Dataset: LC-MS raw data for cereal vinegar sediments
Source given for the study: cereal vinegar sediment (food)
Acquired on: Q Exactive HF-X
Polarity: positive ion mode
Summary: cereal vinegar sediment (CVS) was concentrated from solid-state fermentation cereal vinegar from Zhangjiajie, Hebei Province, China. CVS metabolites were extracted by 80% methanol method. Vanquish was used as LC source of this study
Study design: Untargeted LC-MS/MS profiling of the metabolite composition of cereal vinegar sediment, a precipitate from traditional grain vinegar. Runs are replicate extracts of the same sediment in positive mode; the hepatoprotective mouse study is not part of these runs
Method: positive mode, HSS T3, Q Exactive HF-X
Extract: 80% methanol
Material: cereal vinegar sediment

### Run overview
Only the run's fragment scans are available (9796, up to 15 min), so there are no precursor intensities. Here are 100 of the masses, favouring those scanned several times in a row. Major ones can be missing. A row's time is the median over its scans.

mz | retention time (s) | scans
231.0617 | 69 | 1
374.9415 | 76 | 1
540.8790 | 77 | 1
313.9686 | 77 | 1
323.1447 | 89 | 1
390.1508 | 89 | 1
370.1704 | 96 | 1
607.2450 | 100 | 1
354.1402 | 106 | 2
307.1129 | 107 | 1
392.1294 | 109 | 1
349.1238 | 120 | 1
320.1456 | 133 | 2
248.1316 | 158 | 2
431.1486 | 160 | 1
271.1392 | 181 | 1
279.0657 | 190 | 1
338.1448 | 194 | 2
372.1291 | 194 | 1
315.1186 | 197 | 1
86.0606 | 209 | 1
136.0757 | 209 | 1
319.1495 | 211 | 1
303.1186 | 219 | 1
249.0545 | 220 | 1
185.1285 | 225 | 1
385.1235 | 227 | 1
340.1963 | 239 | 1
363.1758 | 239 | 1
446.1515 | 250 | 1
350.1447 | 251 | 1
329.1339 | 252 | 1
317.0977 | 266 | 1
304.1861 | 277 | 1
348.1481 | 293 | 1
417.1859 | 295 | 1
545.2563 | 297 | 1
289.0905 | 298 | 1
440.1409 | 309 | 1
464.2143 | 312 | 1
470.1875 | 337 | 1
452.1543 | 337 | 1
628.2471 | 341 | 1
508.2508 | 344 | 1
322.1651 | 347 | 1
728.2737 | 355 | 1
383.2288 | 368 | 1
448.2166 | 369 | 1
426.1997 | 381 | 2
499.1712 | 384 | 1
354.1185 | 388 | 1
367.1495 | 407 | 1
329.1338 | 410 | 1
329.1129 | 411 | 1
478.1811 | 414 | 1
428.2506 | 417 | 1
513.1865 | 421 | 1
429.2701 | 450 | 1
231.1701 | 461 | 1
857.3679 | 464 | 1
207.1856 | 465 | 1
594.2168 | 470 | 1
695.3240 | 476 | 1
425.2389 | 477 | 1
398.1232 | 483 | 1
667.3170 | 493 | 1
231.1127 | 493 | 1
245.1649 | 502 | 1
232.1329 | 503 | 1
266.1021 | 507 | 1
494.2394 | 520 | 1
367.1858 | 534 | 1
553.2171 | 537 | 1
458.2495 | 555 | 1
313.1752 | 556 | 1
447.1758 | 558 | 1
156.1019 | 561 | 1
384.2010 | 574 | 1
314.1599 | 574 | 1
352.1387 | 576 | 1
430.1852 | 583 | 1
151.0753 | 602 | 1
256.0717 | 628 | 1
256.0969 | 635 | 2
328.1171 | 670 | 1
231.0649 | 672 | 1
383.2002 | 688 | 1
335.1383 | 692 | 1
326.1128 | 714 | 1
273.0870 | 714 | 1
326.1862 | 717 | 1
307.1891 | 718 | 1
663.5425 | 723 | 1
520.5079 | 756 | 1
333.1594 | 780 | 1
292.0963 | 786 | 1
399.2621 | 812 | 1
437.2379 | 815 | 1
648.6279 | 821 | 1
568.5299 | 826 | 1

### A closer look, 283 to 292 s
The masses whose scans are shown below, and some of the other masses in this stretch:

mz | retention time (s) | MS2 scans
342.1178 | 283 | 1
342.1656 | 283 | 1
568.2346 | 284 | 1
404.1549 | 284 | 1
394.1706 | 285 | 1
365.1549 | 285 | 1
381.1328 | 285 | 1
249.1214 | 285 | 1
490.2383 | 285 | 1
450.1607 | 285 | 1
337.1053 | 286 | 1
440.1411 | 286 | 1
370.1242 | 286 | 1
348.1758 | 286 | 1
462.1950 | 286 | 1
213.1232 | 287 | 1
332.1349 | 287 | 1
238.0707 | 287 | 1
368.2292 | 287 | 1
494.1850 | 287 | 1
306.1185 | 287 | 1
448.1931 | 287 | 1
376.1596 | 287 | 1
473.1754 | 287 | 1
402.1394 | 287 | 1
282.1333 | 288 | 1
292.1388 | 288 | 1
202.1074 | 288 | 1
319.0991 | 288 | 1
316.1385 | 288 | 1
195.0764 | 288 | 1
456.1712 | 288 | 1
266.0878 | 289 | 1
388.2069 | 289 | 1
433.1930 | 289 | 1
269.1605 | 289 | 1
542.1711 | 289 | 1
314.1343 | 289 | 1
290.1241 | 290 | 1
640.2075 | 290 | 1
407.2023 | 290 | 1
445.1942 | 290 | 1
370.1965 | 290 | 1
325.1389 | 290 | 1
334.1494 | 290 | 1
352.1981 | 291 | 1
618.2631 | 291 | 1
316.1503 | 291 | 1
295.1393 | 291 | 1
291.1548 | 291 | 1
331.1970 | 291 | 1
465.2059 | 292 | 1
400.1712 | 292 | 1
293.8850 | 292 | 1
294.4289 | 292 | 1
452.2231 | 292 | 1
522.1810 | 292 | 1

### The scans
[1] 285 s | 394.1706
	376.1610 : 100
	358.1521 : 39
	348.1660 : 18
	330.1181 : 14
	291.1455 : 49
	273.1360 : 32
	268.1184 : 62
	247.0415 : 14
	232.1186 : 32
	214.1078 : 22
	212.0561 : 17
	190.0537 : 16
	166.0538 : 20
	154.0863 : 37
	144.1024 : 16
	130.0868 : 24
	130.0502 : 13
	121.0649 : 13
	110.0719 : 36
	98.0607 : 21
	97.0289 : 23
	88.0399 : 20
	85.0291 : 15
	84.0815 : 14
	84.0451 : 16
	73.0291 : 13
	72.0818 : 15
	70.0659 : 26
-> The ion is C16H28NO10+.

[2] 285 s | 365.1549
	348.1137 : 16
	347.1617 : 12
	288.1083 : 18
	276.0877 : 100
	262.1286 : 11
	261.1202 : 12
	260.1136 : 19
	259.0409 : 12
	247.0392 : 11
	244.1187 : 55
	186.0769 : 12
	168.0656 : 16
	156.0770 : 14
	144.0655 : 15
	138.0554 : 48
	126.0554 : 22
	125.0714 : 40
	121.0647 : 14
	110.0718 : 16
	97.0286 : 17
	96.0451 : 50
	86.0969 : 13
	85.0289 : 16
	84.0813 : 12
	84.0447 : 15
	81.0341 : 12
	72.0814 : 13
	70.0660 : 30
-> Ion formula probably C14H25N2O9+.

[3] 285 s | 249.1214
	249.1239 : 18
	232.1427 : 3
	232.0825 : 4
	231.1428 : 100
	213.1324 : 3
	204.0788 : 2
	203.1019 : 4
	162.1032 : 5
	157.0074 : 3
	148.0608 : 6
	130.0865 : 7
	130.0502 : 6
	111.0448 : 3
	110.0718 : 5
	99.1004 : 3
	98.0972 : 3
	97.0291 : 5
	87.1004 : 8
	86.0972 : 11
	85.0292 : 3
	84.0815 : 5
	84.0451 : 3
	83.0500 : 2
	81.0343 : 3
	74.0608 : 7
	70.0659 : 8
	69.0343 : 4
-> Small ions: 130.0865 C6H12NO2+, 130.0502 C5H8NO3+, 86.0972 C5H12N+, 74.0608 C3H8NO+, 70.0659 C4H8N+.

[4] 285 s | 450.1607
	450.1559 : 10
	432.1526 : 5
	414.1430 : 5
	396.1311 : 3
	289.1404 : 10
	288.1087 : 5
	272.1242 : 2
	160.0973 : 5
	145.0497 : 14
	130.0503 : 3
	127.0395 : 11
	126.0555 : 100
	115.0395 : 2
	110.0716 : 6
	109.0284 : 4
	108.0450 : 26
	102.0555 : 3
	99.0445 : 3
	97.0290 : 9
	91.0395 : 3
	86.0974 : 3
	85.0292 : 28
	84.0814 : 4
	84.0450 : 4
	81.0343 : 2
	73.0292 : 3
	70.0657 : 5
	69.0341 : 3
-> The ion is C18H28NO12+.

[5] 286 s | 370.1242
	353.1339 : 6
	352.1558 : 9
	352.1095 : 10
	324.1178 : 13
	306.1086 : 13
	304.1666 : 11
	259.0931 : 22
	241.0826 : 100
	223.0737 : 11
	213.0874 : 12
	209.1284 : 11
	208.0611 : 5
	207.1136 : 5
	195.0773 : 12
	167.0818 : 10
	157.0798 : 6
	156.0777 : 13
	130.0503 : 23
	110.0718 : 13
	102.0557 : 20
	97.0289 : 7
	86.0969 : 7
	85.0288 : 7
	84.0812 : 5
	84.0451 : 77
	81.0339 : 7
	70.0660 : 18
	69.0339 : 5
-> Fragments: 241.0826 C10H13N2O5+, 130.0503 C5H8NO3+, 84.0451 C4H6NO+. The ion is C15H20N3O8+.

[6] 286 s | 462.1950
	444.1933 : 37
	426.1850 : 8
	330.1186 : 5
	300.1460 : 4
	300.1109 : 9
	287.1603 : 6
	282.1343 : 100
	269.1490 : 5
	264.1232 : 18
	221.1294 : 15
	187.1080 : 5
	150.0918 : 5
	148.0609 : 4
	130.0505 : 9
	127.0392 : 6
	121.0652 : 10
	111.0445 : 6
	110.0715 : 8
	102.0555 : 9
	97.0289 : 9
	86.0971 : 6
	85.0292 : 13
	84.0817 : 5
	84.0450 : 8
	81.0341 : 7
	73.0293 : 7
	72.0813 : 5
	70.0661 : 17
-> Likely formula C20H31NO11 ([M+H]+, ion C20H32NO11+).

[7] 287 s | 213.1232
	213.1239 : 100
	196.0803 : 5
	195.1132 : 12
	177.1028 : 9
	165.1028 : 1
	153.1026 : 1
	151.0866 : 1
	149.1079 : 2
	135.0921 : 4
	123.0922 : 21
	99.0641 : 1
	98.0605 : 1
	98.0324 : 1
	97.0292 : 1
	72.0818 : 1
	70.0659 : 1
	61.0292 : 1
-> Peaks explained: 195.1132 C10H15N2O2+, 177.1028 C10H13N2O+, 153.1026 C8H13N2O+, 149.1079 C9H13N2+, 135.0921 C8H11N2+, 123.0922 C7H11N2+. The ion is C10H17N2O3+.

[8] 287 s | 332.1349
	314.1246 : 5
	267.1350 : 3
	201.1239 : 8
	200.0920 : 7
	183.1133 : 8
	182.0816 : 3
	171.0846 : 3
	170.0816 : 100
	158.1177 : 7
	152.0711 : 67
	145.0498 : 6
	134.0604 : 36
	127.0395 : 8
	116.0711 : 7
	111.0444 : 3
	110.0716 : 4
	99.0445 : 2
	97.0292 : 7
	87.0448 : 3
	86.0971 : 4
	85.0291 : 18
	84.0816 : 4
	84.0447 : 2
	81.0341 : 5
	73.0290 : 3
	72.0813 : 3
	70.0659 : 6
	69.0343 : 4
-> Likely formula C14H21NO8 ([M+H]+, ion C14H22NO8+).

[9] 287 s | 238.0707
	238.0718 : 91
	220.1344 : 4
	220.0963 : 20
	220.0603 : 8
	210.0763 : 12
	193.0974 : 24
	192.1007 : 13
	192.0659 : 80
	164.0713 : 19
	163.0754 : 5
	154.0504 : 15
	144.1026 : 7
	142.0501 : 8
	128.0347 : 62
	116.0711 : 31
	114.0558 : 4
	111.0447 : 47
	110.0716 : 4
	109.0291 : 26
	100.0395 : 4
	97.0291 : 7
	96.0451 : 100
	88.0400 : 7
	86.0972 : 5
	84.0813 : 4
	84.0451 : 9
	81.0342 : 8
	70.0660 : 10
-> Assigned product ions: 192.0659 C10H10NO3+, 96.0451 C5H6NO+. The ion is C11H12NO5+.

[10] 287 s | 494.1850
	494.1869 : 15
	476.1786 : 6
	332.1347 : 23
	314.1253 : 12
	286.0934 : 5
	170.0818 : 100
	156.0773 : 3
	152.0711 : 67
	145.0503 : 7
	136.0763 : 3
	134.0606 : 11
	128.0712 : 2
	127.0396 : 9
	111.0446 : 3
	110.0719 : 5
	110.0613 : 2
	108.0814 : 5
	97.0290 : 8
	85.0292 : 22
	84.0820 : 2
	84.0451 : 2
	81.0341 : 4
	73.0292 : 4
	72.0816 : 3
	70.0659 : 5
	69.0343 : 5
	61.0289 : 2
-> Fragments: 332.1347 C14H22NO8+, 170.0818 C8H12NO3+, 152.0711 C8H10NO2+. Likely formula C20H31NO13 ([M+H]+, ion C20H32NO13+).

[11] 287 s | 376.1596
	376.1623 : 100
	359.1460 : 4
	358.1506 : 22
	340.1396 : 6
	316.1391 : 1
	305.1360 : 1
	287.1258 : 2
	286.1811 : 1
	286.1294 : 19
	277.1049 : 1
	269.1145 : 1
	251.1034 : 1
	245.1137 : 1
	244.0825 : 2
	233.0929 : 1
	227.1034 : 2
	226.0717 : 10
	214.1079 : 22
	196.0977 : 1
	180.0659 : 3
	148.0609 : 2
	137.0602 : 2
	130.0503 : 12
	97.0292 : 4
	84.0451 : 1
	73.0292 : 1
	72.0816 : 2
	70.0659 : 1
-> Ion formula probably C16H26NO9+. Another ion of the same compound would help confirm this.

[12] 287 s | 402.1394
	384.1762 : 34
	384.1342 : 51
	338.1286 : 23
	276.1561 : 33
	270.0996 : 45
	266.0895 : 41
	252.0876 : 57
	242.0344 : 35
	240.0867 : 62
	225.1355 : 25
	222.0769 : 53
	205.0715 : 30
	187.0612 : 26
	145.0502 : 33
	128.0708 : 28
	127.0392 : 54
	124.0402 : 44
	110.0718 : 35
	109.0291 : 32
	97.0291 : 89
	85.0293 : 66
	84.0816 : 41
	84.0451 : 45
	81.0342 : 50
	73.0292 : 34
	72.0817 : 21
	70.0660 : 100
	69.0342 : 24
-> The ion is C17H24NO10+.

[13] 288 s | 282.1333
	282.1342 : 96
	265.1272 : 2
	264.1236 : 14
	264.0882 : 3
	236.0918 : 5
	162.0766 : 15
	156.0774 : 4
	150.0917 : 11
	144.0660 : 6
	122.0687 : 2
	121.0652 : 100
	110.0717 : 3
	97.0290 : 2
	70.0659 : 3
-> The ion is C14H20NO5+.

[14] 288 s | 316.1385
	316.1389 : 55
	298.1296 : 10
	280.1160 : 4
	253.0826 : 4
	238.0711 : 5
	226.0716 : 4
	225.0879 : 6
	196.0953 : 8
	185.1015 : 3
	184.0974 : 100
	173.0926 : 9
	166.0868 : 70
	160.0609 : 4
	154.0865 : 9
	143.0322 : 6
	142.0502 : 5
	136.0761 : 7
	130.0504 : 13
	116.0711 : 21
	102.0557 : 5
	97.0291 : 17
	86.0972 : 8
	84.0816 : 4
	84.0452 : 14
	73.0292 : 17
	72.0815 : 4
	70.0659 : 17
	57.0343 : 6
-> Fragment formulas: 184.0974 C9H14NO3+, 166.0868 C9H12NO2+, 116.0711 C5H10NO2+. Level 4: C14H22NO7+.

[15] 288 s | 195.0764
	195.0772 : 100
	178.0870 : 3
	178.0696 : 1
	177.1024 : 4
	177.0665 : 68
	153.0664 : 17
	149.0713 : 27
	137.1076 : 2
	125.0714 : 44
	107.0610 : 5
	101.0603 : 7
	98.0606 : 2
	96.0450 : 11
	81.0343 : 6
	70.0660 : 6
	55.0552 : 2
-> The ion is C9H11N2O3+.

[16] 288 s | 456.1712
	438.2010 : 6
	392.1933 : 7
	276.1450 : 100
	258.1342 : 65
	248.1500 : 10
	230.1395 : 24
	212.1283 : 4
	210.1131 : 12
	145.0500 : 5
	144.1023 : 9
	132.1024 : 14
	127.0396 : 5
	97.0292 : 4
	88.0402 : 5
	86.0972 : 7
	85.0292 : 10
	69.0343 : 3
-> Ion formula probably C17H30NO13+. Another ion of the same compound would help confirm this.

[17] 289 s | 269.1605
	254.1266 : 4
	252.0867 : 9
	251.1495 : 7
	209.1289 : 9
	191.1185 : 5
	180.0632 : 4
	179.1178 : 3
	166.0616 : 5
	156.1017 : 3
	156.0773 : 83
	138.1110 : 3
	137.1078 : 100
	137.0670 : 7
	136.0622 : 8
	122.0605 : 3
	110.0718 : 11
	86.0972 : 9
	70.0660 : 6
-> Level 4: C12H20N4O3 | [M+H]+.

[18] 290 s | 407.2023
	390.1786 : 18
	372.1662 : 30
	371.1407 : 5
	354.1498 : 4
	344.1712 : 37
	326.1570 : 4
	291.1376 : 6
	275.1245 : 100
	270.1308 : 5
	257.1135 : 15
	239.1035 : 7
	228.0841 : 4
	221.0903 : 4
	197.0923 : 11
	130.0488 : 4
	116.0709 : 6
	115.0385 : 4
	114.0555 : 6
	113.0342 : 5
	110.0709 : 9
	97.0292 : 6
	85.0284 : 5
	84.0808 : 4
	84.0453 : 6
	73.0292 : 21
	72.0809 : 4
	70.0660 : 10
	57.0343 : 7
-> Assigned product ions: 344.1712 C16H26NO7+, 275.1245 C11H19N2O6+. Ion formula probably C17H31N2O9+.

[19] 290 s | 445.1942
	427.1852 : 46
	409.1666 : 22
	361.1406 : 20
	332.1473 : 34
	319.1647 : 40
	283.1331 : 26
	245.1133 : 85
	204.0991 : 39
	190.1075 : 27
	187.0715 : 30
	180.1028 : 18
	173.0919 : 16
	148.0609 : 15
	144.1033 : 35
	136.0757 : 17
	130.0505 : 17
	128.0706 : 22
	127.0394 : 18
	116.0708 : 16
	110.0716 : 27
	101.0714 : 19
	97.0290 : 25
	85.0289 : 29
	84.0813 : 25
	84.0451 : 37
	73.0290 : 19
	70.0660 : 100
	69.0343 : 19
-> Neutral losses: H2O to 427.1852. Small ions: 110.0716 C5H8N3+, 97.0290 C5H5O2+, 85.0289 C4H5O2+, 84.0451 C4H6NO+, 70.0660 C4H8N+. Commonly read as 110.0716 (histidine immonium), 84.0451 (glutamate or glutamine fragment), 70.0660 (proline immonium), though other structures fit.

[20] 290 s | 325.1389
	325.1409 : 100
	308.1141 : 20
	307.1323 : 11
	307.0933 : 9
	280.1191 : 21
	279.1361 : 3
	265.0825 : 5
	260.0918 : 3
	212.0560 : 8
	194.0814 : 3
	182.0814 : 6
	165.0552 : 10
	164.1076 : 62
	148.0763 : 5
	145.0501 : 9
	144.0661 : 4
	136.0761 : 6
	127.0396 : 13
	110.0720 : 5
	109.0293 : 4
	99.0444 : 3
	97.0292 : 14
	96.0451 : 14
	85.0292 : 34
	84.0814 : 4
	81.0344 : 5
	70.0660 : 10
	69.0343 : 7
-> The ion is C15H21N2O6+.

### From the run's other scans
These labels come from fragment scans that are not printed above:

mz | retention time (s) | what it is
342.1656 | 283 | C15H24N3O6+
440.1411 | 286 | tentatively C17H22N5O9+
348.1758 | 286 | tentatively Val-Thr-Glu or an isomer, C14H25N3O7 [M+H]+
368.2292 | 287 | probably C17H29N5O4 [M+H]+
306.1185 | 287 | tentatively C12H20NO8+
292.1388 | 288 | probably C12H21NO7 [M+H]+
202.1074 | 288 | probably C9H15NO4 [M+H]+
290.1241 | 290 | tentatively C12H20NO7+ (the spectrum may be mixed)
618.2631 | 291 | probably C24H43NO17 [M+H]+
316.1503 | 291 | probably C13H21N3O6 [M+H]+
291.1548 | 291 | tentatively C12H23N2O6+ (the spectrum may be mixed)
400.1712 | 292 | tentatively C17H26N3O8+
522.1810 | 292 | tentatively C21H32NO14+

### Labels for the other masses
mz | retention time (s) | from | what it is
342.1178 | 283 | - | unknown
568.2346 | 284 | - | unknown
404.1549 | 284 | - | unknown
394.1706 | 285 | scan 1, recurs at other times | C16H28NO10+ (perhaps background, or a peak's tail)
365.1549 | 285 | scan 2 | tentatively C14H25N2O9+
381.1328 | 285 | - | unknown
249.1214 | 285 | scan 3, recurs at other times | unknown (perhaps background, or a peak's tail)
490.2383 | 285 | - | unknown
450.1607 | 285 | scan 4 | C18H28NO12+
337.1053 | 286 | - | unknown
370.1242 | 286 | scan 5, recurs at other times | C15H20N3O8+ (perhaps background, or a peak's tail)
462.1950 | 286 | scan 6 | probably C20H31NO11 [M+H]+
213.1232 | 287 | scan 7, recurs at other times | C10H17N2O3+ (perhaps background, or a peak's tail)
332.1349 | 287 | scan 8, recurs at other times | probably C14H21NO8 [M+H]+ (perhaps background, or a peak's tail)
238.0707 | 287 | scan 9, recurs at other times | C11H12NO5+ (perhaps background, or a peak's tail)
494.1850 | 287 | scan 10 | probably C20H31NO13 [M+H]+
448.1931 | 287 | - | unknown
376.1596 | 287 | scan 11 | tentatively C16H26NO9+
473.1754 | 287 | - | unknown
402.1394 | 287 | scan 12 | C17H24NO10+
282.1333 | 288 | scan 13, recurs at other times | C14H20NO5+ (perhaps background, or a peak's tail)
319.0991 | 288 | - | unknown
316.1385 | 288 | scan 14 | C14H22NO7+
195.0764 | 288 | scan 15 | C9H11N2O3+
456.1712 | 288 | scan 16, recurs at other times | tentatively C17H30NO13+ (perhaps background, or a peak's tail)
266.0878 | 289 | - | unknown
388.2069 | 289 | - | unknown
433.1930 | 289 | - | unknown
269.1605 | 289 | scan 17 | probably C12H20N4O3 [M+H]+
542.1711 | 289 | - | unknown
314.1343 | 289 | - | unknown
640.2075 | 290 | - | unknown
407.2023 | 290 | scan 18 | tentatively C17H31N2O9+
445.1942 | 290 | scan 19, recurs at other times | unknown (perhaps background, or a peak's tail)
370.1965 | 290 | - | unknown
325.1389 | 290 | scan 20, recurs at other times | C15H21N2O6+ (perhaps background, or a peak's tail)
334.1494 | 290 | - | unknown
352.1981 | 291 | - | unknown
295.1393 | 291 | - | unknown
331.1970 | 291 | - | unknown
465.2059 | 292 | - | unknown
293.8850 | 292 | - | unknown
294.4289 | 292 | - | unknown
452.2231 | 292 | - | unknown